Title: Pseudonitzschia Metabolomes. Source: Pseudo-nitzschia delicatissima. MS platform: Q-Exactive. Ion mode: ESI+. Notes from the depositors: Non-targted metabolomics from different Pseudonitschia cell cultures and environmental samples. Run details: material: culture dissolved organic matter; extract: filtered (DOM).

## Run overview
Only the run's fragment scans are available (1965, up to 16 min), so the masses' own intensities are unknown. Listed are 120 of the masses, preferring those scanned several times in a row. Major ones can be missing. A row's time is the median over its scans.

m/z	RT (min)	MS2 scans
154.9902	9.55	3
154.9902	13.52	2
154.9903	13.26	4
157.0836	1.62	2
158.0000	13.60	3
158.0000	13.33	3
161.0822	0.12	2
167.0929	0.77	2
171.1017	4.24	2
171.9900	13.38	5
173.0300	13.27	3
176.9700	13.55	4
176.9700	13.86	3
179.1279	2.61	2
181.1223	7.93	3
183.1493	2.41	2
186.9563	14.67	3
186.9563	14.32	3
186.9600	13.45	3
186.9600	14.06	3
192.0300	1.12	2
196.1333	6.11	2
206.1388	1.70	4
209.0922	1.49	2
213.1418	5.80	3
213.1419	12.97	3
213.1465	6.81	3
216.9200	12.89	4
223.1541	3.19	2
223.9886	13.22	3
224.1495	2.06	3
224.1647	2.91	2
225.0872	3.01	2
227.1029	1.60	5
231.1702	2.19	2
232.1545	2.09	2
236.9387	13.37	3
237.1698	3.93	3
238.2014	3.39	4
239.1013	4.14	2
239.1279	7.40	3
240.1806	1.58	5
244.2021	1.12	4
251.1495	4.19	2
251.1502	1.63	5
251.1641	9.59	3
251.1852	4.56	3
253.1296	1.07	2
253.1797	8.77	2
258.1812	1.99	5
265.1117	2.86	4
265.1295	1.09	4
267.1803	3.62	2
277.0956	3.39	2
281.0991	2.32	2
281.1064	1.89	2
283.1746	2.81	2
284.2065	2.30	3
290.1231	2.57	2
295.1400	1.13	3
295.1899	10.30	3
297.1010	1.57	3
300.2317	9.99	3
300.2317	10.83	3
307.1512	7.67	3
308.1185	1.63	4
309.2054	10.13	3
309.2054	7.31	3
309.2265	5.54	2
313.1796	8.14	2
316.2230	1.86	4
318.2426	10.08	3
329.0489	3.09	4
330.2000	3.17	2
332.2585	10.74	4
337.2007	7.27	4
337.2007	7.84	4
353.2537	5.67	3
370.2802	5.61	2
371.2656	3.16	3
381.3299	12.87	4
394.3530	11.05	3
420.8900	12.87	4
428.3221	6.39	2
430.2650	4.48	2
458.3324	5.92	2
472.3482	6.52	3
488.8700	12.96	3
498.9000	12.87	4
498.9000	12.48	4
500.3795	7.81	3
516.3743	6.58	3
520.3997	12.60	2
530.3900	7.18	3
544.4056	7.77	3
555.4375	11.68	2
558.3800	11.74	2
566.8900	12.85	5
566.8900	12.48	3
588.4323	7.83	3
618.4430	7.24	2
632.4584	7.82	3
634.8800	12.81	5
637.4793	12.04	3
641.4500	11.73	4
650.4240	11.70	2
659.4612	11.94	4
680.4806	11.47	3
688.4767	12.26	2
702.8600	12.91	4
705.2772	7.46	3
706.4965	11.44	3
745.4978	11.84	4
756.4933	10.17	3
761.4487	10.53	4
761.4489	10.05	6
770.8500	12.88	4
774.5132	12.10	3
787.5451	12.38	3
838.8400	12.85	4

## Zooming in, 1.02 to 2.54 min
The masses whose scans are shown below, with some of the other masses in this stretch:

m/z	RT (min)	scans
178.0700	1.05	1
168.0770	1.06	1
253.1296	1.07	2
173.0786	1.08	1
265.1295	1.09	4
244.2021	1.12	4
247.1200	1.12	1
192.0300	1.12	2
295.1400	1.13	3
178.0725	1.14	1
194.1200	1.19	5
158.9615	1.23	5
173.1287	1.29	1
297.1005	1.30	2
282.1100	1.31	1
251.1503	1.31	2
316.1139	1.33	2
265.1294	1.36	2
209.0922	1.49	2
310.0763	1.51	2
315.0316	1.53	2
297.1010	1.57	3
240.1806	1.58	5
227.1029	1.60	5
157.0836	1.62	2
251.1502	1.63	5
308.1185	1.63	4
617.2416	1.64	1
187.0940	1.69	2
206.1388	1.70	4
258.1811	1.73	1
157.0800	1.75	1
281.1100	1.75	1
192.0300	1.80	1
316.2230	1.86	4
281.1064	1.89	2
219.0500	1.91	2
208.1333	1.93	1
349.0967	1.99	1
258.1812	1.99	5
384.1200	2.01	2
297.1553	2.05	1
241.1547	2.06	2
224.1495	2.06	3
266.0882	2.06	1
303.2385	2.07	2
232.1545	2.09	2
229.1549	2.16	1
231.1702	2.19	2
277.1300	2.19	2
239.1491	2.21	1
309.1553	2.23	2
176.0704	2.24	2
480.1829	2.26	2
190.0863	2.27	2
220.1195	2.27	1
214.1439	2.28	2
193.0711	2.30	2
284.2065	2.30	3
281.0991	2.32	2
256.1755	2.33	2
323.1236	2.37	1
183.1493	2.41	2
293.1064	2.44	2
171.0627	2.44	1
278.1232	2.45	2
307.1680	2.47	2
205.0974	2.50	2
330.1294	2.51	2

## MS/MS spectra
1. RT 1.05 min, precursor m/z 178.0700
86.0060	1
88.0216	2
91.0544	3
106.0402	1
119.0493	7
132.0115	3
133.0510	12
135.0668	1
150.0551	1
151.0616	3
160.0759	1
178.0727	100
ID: Low-mass fragments fit 91.0544 C7H7+. Possible markers: 91.0544 (benzyl or tropylium). No confident formula. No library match.

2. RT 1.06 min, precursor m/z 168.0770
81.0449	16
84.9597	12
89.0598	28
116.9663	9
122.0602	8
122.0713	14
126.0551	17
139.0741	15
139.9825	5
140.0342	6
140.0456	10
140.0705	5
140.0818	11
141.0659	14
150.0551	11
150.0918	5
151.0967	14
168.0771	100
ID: C7H10N3O2+; most likely C7H9N3O2 as [M+H]+. No structure assigned.

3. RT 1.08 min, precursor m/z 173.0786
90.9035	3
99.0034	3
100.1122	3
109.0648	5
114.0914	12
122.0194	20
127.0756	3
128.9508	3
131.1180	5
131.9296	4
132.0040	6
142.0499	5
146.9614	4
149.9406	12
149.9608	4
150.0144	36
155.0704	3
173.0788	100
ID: Best ion formula, uncertain: C6H14NaO4+. A better scan would help confirm this.

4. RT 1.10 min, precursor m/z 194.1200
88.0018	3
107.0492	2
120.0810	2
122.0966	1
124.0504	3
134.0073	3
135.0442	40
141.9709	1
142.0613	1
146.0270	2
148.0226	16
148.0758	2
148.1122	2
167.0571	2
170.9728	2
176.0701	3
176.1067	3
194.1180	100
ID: No confident formula. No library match.

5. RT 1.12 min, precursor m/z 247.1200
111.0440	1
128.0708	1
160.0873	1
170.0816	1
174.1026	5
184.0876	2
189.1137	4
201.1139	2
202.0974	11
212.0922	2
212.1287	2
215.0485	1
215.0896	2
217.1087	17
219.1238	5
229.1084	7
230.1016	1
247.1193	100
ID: C12H15N4O2+; most likely C12H14N4O2 as [M+H]+. No structure assigned. Confidence 0.78.
Peaks: m/z 247.1193 C12H15N4O2+ (precursor) | m/z 229.1084 C12H13N4O+ (loss of H2O) | m/z 219.1238 C11H15N4O+ (loss of CO) | m/z 217.1087 C11H13N4O+ (loss of CH2O) | m/z 202.0974 C11H12N3O+ (loss of CH3NO) | m/z 201.1139 C11H13N4+ (loss of CH2O2) | m/z 189.1137 C10H13N4+ (loss of C2H2O2) | m/z 184.0876 C11H10N3+ (loss of CH5NO2) | m/z 174.1026 C10H12N3+ (loss of C2H3NO2) | m/z 160.0873 C9H10N3+ (loss of C3H5NO2) | m/z 128.0708 C6H10NO2+ (loss of C6H5N3) | m/z 111.0440 C6H7O2+ (loss of C6H8N4)

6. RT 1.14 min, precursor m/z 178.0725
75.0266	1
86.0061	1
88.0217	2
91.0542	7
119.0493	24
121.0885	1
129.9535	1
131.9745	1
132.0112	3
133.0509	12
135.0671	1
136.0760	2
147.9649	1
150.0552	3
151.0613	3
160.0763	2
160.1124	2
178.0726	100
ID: The ion is C7H8N5O+. A better scan would help confirm this.

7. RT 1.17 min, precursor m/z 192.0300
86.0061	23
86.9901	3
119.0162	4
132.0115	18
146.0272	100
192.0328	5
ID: C6H10NO4S+; most likely C6H9NO4S as [M+H]+. No structure assigned. Confidence 0.79.
Peaks: m/z 192.0328 C6H10NO4S+ (precursor) | m/z 146.0272 C5H8NO2S+ (loss of CH2O2) | m/z 132.0115 C4H6NO2S+ (loss of C2H4O2) | m/z 86.0061 C3H4NS+ (loss of C3H6O4)

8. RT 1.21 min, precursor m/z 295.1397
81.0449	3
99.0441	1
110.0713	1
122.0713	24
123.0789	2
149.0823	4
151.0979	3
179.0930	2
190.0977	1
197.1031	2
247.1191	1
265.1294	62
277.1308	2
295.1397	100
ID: Best ion formula, uncertain: C13H19N4O4+. Confidence 0.53.
Peaks: m/z 295.1397 C13H19N4O4+ (precursor) | m/z 265.1294 C12H17N4O3+ (loss of CH2O) | m/z 151.0979 C7H11N4+ (loss of C6H8O4) | m/z 149.0823 C7H9N4+ (loss of C6H10O4) | m/z 122.0713 C6H8N3+ (loss of C7H11NO4) | m/z 81.0449 C4H5N2+

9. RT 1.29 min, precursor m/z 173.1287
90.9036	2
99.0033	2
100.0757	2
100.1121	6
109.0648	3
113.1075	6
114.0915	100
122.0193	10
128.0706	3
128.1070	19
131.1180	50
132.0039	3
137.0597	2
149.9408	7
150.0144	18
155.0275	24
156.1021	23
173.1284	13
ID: The ion is C8H17N2O2+. A better scan would help confirm this. Confidence 0.96.
Peaks: m/z 173.1284 C8H17N2O2+ (precursor) | m/z 156.1021 C8H14NO2+ (loss of NH3) | m/z 131.1180 C6H15N2O+ (loss of C2H2O) | m/z 128.1070 C7H14NO+ (loss of CH3NO) | m/z 114.0915 C6H12NO+ (loss of C2H5NO) | m/z 113.1075 C6H13N2+ (loss of C2H4O2) | m/z 100.1121 C6H14N+ (loss of C2H3NO2)

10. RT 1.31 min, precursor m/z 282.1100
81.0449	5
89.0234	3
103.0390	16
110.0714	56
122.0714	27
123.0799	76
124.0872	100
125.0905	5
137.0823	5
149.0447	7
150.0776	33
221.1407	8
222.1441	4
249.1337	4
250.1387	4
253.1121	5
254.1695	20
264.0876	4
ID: Low-mass fragments fit 150.0776 C6H8N5+, 149.0447 C5H9O5+, 124.0872 C6H10N3+, 122.0714 C6H8N3+, 110.0714 C5H8N3+, 103.0390 C4H7O3+, 81.0449 C4H5N2+. Possible markers: 110.0714 (histidine immonium). No confident formula. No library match.

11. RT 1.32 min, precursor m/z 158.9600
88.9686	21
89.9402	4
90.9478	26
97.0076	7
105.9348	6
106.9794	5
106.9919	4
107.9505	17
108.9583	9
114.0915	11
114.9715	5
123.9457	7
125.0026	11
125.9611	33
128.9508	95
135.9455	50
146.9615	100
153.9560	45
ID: Likely inorganic or metal-containing ion. Confidence 0.80.

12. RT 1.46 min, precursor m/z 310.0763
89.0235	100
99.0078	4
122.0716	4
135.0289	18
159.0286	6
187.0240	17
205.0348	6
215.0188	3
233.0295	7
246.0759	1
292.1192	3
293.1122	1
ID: Best ion formula, uncertain: C10H16NO10+. Confidence 0.61.
Chance of each structure for C10H12O10 [M+NH4]+: CC(=O)OC(CC(=O)OC(CC(=O)O)C(=O)O)C(=O)O (in silico): 0.06 | CC(=O)OC(CC(=O)O)C(=O)OC(CC(=O)O)C(=O)O (in silico): 0.05 | CC(=O)OC(CC(=O)O)C(=O)OC(=O)C(O)CC(=O)O: 0.04 | not listed: 0.85
Peaks: m/z 233.0295 C8H9O8+ (loss of C2H7NO2) | m/z 205.0348 C7H9O7+ (loss of C3H7NO3) | m/z 187.0240 C7H7O6+ (loss of C3H9NO4) | m/z 159.0286 C6H7O5+ (loss of C4H9NO5) | m/z 135.0289 C4H7O5+ (loss of C6H9NO5) | m/z 99.0078 C4H3O3+ | m/z 89.0235 C3H5O3+

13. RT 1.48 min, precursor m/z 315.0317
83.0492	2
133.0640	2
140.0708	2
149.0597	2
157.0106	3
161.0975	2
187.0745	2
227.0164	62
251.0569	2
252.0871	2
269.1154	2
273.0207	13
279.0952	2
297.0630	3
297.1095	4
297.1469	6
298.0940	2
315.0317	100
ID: Mass differences fit C2H2O to 273.0207. Formula candidates: C11H12ClN4O3S+ 0.14; C8H15N2O7S2+ 0.09. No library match.

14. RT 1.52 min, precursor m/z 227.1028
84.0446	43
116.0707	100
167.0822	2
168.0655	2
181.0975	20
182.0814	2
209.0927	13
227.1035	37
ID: Tentatively PyroGlu-Pro, O=C1CCC(C(=O)N2CCCC2C(=O)O)N1 or a related isomer (C10H14N2O4, [M+H]+). Confidence 0.53.
Peaks: m/z 227.1035 C10H15N2O4+ (precursor) | m/z 209.0927 C10H13N2O3+ (loss of H2O) | m/z 181.0975 C9H13N2O2+ (loss of CH2O2) | m/z 116.0707 C5H10NO2+ (loss of C5H5NO2) | m/z 84.0446 C4H6NO+ (loss of C6H9NO3)

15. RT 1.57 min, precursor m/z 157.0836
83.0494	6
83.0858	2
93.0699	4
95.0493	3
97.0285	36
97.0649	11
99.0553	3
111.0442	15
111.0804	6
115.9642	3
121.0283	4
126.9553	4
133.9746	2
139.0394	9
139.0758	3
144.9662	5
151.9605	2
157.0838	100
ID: Low-mass fragments fit 111.0442 C6H7O2+, 99.0553 C4H7N2O+, 97.0285 C5H5O2+, 83.0494 C5H7O+. No confident formula. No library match.

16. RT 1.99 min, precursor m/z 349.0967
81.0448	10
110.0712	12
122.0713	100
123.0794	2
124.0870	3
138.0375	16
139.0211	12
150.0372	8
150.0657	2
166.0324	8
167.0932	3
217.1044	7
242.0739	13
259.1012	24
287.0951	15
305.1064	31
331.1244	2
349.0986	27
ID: Best ion formula, uncertain: C15H17N4O4S+. Confidence 0.63.
Chance of each structure for C15H16N4O4S [M+H]+: CC(=O)Nc1nc(C)ncc1CN(C=O)C(C)=C1C=COC(=O)S1 (in silico): 0.10 | not listed: 0.90
Peaks: m/z 349.0986 C15H17N4O4S+ (precursor) | m/z 305.1064 C14H17N4O2S+ (loss of CO2) | m/z 259.1012 C13H15N4S+ (loss of C2H2O4) | m/z 242.0739 C13H12N3S+ (loss of C2H5NO4) | m/z 166.0324 C8H8NOS+ (loss of C7H9N3O3) | m/z 150.0372 C8H8NS+ (loss of C7H9N3O4) | m/z 139.0211 C7H7OS+ | m/z 138.0375 C7H8NS+ | m/z 122.0713 C6H8N3+ | m/z 110.0712 C5H8N3+ | m/z 81.0448 C4H5N2+

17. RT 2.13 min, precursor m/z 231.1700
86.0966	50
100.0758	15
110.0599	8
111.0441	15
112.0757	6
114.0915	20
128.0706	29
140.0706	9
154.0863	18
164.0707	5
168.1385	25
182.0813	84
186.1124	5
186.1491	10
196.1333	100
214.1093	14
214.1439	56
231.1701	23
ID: The ion is C11H23N2O3+. Confidence 1.00.
Chance of each structure for C11H22N2O3 [M+H]+: NC(=O)CCCCC(=O)NCCCCCO (in silico): 0.14 | not listed: 0.86
Peaks: m/z 231.1701 C11H23N2O3+ (precursor) | m/z 214.1439 C11H20NO3+ (loss of NH3) | m/z 196.1333 C11H18NO2+ (loss of H2O + NH3) | m/z 186.1491 C10H20NO2+ (loss of CH3NO) | m/z 186.1124 C9H16NO3+ (loss of C2H7N) | m/z 168.1385 C10H18NO+ (loss of CH5NO2) | m/z 154.0863 C8H12NO2+ | m/z 128.0706 C6H10NO2+ (loss of C5H13NO) | m/z 114.0915 C6H12NO+ (loss of C5H11NO2) | m/z 112.0757 C6H10NO+ (loss of C5H13NO2) | m/z 111.0441 C6H7O2+ | m/z 110.0599 C6H8NO+ | m/z 100.0758 C5H10NO+ (loss of C6H13NO2) | m/z 86.0966 C5H12N+ (loss of C6H11NO3)

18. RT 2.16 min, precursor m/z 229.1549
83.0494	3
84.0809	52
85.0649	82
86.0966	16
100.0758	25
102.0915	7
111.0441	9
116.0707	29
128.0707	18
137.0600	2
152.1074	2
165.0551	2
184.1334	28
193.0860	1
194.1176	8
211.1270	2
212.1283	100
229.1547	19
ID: The ion is C11H21N2O3+. Confidence 1.00.
Peaks: m/z 229.1547 C11H21N2O3+ (precursor) | m/z 212.1283 C11H18NO3+ (loss of NH3) | m/z 194.1176 C11H16NO2+ (loss of H2O + NH3) | m/z 184.1334 C10H18NO2+ (loss of CH3NO) | m/z 128.0707 C6H10NO2+ (loss of C5H11NO) | m/z 116.0707 C5H10NO2+ (loss of C6H11NO) | m/z 111.0441 C6H7O2+ (loss of C5H14N2O) | m/z 102.0915 C5H12NO+ (loss of C6H9NO2) | m/z 100.0758 C5H10NO+ (loss of C6H11NO2) | m/z 86.0966 C5H12N+ (loss of C6H9NO3) | m/z 85.0649 C5H9O+ (loss of C6H12N2O2) | m/z 84.0809 C5H10N+ (loss of C6H11NO3)

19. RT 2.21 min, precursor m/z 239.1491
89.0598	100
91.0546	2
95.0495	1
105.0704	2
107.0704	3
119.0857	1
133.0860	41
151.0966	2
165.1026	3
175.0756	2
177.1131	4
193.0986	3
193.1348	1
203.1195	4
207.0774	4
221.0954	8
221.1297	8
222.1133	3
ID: The ion is C10H23O6+. May be an in-source fragment. Confidence 1.00.
Peaks: m/z 133.0860 C6H13O3+ (loss of C4H10O3) | m/z 89.0598 C4H9O2+ (loss of C6H14O4)

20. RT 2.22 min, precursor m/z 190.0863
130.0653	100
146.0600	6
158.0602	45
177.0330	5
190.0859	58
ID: C11H12NO2+; most likely C11H11NO2 as [M+H]+. No structure assigned. Confidence 0.97.
Chance of each structure for C11H11NO2 [M+H]+: Indole-3-propionic acid, O=C(O)CCc1c[nH]c2ccccc12: 0.34 | not listed: 0.66
Peaks: m/z 190.0859 C11H12NO2+ (precursor) | m/z 158.0602 C10H8NO+ (loss of CH4O) | m/z 146.0600 C9H8NO+ (loss of C2H4O) | m/z 130.0653 C9H8N+ (loss of C2H4O2)

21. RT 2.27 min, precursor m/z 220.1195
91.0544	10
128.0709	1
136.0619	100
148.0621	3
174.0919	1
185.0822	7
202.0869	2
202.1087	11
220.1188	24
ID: Zeatin, CC(=CCNc1nc[nH]c2ncnc1-2)CO; C10H13N5O, [M+H]+. No standard was run. Confidence 0.93.
Chance of each structure for C10H13N5O [M+H]+: Zeatin, CC(=CCNc1nc[nH]c2ncnc1-2)CO: 0.93 | not listed: 0.07
Peaks: m/z 220.1188 C10H14N5O+ (precursor) | m/z 202.1087 C10H12N5+ (loss of H2O) | m/z 185.0822 C10H9N4+ (loss of H2O + NH3) | m/z 136.0619 C5H6N5+ protonated adenine | m/z 91.0544 C7H7+ (loss of C3H7N5O)

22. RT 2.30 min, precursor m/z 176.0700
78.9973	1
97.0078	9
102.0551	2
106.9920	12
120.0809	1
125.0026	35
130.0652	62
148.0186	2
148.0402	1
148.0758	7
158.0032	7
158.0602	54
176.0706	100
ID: C10H10NO2+; most likely C10H9NO2 as [M+H]+. No structure assigned. Confidence 0.91.
Peaks: m/z 176.0706 C10H10NO2+ (precursor) | m/z 158.0602 C10H8NO+ (loss of H2O) | m/z 148.0758 C9H10NO+ (loss of CO) | m/z 130.0652 C9H8N+ (loss of CH2O2)

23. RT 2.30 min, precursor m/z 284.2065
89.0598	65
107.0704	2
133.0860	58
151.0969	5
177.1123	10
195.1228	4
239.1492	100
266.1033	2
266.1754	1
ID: Tentatively 3,6,9,12,15-Pentaoxaheptadecan-1-ol, CCOCCOCCOCCOCCOCCO (C12H26O6, [M+NH4]+). Confidence 0.55. Class: Organooxygen compounds.
Chance of each structure for C12H26O6 [M+NH4]+: 3,6,9,12,15-Pentaoxaheptadecan-1-ol, CCOCCOCCOCCOCCOCCO: 0.55 | not listed: 0.45
Peaks: m/z 239.1492 C10H23O6+ (loss of C2H7N) | m/z 195.1228 C8H19O5+ (loss of C4H11NO) | m/z 151.0969 C6H15O4+ (loss of C6H15NO2) | m/z 133.0860 C6H13O3+ | m/z 89.0598 C4H9O2+

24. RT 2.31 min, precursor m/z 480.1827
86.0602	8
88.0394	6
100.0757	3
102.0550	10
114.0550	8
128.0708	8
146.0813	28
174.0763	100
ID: Formula candidates: C18H30N3O12+ 0.83. Top candidate: [M+H]+ of C18H29N3O12. Assuming C18H30N3O12+: fragment formulas: 174.0763 C7H12NO4+, 146.0813 C6H12NO3+, 128.0708 C6H10NO2+, 114.0550 C5H8NO2+, 102.0550 C4H8NO2+, 88.0394 C3H6NO2+, 86.0602 C4H8NO+. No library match.

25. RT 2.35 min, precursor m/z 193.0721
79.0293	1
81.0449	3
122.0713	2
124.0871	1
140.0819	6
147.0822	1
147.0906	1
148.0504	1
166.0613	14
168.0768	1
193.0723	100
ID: The ion is C8H9N4O2+. Confidence 0.96.
Chance of each structure for C8H8N4O2 [M+H]+: 6,7-dimethyl-1H-pteridine-2,4-dione, Cc1nc2[nH]c(=O)[nH]c(=O)c2nc1C: 0.23 | 7,8-dimethylpteridine-2,4-dione, Cc1cnc2c(=O)[nH]c(=O)nc-2n1C: 0.16 | 1,6-dimethylpteridine-2,4-dione, Cc1cnc2c(n1)c(=O)[nH]c(=O)n2C: 0.03 | Cc1cn(C)c2nc(=O)[nH]c(=O)c-2n1 (in silico): 0.03 | not listed: 0.55
Peaks: m/z 193.0723 C8H9N4O2+ (precursor) | m/z 166.0613 C7H8N3O2+ (loss of HCN) | m/z 148.0504 C7H6N3O+ (loss of CH3NO) | m/z 122.0713 C6H8N3+ (loss of C2HNO2) | m/z 81.0449 C4H5N2+ (loss of C4H4N2O2)

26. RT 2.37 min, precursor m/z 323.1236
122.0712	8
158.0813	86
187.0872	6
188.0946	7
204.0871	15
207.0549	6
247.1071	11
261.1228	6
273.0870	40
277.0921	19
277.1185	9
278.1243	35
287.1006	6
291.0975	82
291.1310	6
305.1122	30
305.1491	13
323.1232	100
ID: Best ion formula, uncertain: C15H19N2O6+. Confidence 0.77.
Peaks: m/z 323.1232 C15H19N2O6+ (precursor) | m/z 291.0975 C14H15N2O5+ (loss of CH4O) | m/z 277.1185 C14H17N2O4+ (loss of CH2O2) | m/z 273.0870 C14H13N2O4+ | m/z 261.1228 C14H17N2O3+ (loss of CH2O3) | m/z 247.1071 C13H15N2O3+ (loss of C2H4O3) | m/z 207.0549 C13H7N2O+ | m/z 204.0871 C8H14NO5+ (loss of C7H5NO) | m/z 187.0872 C11H11N2O+ (loss of C4H8O5) | m/z 158.0813 C7H12NO3+ (loss of C8H7NO3)

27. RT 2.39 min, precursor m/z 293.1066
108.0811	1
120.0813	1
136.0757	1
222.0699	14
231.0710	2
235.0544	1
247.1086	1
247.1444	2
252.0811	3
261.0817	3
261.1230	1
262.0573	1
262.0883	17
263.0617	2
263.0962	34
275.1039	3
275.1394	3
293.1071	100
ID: Mass differences fit CH2O to 263.0962. Formula candidates: C13H17N4O2S+ 0.70. Top candidate: [M+H]+ of C13H16N4O2S. Assuming C13H17N4O2S+: peaks explained: 263.0962 C12H15N4OS+, 261.0817 C12H13N4OS+, 252.0811 C11H14N3O2S+, 235.0544 C11H11N2O2S+, 231.0710 C11H11N4S+, 222.0699 C10H12N3OS+. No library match.

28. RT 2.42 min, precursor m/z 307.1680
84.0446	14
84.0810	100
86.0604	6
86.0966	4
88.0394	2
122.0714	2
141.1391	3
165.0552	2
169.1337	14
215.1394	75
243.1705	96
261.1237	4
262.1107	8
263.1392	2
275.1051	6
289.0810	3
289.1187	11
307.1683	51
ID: Low-mass fragments fit 169.1337 C9H17N2O+, 86.0604 C4H8NO+, 84.0810 C5H10N+, 84.0446 C4H6NO+. Possible markers: 84.0810 (lysine or pipecolate immonium). Formula candidates: C13H27N2O4S+ 0.20. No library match.

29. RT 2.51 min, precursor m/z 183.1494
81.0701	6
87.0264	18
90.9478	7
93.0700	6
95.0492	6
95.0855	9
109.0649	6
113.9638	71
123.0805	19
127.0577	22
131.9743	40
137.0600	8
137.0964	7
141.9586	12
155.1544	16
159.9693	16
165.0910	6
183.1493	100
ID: Mass differences fit CO to 155.1544. Low-mass fragments fit 155.1544 C9H19N2+, 137.0964 C9H13O+, 123.0805 C8H11O+, 109.0649 C7H9O+, 95.0855 C7H11+, 95.0492 C6H7O+, 93.0700 C7H9+, 81.0701 C6H9+. No confident formula. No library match.

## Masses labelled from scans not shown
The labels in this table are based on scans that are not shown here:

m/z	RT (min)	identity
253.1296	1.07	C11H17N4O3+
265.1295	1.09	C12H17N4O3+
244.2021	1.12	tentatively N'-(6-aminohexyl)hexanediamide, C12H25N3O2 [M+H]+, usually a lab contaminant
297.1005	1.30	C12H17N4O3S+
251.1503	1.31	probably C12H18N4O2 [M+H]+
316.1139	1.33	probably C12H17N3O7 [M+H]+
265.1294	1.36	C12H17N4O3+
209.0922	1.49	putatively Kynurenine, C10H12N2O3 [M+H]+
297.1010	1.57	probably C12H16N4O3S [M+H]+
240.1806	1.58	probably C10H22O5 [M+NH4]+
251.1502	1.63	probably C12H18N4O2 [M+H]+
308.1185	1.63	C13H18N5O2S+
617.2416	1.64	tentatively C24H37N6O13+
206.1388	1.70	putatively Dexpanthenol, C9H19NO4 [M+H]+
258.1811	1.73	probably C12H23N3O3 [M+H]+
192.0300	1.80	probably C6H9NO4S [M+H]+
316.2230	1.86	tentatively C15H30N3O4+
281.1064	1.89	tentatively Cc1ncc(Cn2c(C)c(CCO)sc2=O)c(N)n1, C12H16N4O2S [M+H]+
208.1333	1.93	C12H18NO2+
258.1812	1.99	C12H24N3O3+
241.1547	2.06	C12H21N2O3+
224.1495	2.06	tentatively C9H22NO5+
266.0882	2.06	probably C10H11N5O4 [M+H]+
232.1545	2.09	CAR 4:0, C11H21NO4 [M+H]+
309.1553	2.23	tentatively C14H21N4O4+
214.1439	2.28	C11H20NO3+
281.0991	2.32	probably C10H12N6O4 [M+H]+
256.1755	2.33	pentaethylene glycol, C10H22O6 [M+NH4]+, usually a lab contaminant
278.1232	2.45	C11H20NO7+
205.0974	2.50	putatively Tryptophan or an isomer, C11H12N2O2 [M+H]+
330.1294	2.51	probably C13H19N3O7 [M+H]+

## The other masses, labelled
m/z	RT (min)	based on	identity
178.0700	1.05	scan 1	unknown
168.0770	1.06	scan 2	probably C7H9N3O2 [M+H]+
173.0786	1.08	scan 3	tentatively C6H14NaO4+
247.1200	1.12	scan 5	probably C12H14N4O2 [M+H]+
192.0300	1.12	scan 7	probably C6H9NO4S [M+H]+
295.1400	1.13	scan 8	tentatively C13H19N4O4+
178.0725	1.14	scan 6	probably C7H8N5O+
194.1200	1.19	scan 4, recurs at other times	unknown (perhaps background, or a peak's tail)
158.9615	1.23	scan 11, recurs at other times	probably an inorganic or metal-containing ion (perhaps background, or a peak's tail)
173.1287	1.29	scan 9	probably C8H17N2O2+
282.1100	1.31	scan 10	unknown
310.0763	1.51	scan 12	tentatively C10H16NO10+
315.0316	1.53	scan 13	unknown
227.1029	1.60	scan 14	tentatively PyroGlu-Pro or an isomer, C10H14N2O4 [M+H]+
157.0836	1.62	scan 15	unknown
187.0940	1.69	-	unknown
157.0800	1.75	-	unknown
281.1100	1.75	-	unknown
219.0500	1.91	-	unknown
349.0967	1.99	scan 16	tentatively C15H17N4O4S+
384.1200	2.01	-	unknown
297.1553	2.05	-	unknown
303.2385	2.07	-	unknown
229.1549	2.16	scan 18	C11H21N2O3+
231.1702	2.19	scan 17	C11H23N2O3+
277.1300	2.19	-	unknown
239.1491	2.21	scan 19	C10H23O6+
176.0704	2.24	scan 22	probably C10H9NO2 [M+H]+
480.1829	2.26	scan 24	unknown
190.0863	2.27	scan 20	probably C11H11NO2 [M+H]+
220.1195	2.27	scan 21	Zeatin, C10H13N5O [M+H]+
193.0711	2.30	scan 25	C8H9N4O2+
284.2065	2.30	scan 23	tentatively 3,6,9,12,15-Pentaoxaheptadecan-1-ol, C12H26O6 [M+NH4]+, usually a lab contaminant
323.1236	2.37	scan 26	tentatively C15H19N2O6+
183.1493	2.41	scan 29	unknown
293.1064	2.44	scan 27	unknown
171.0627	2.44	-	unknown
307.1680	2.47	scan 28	unknown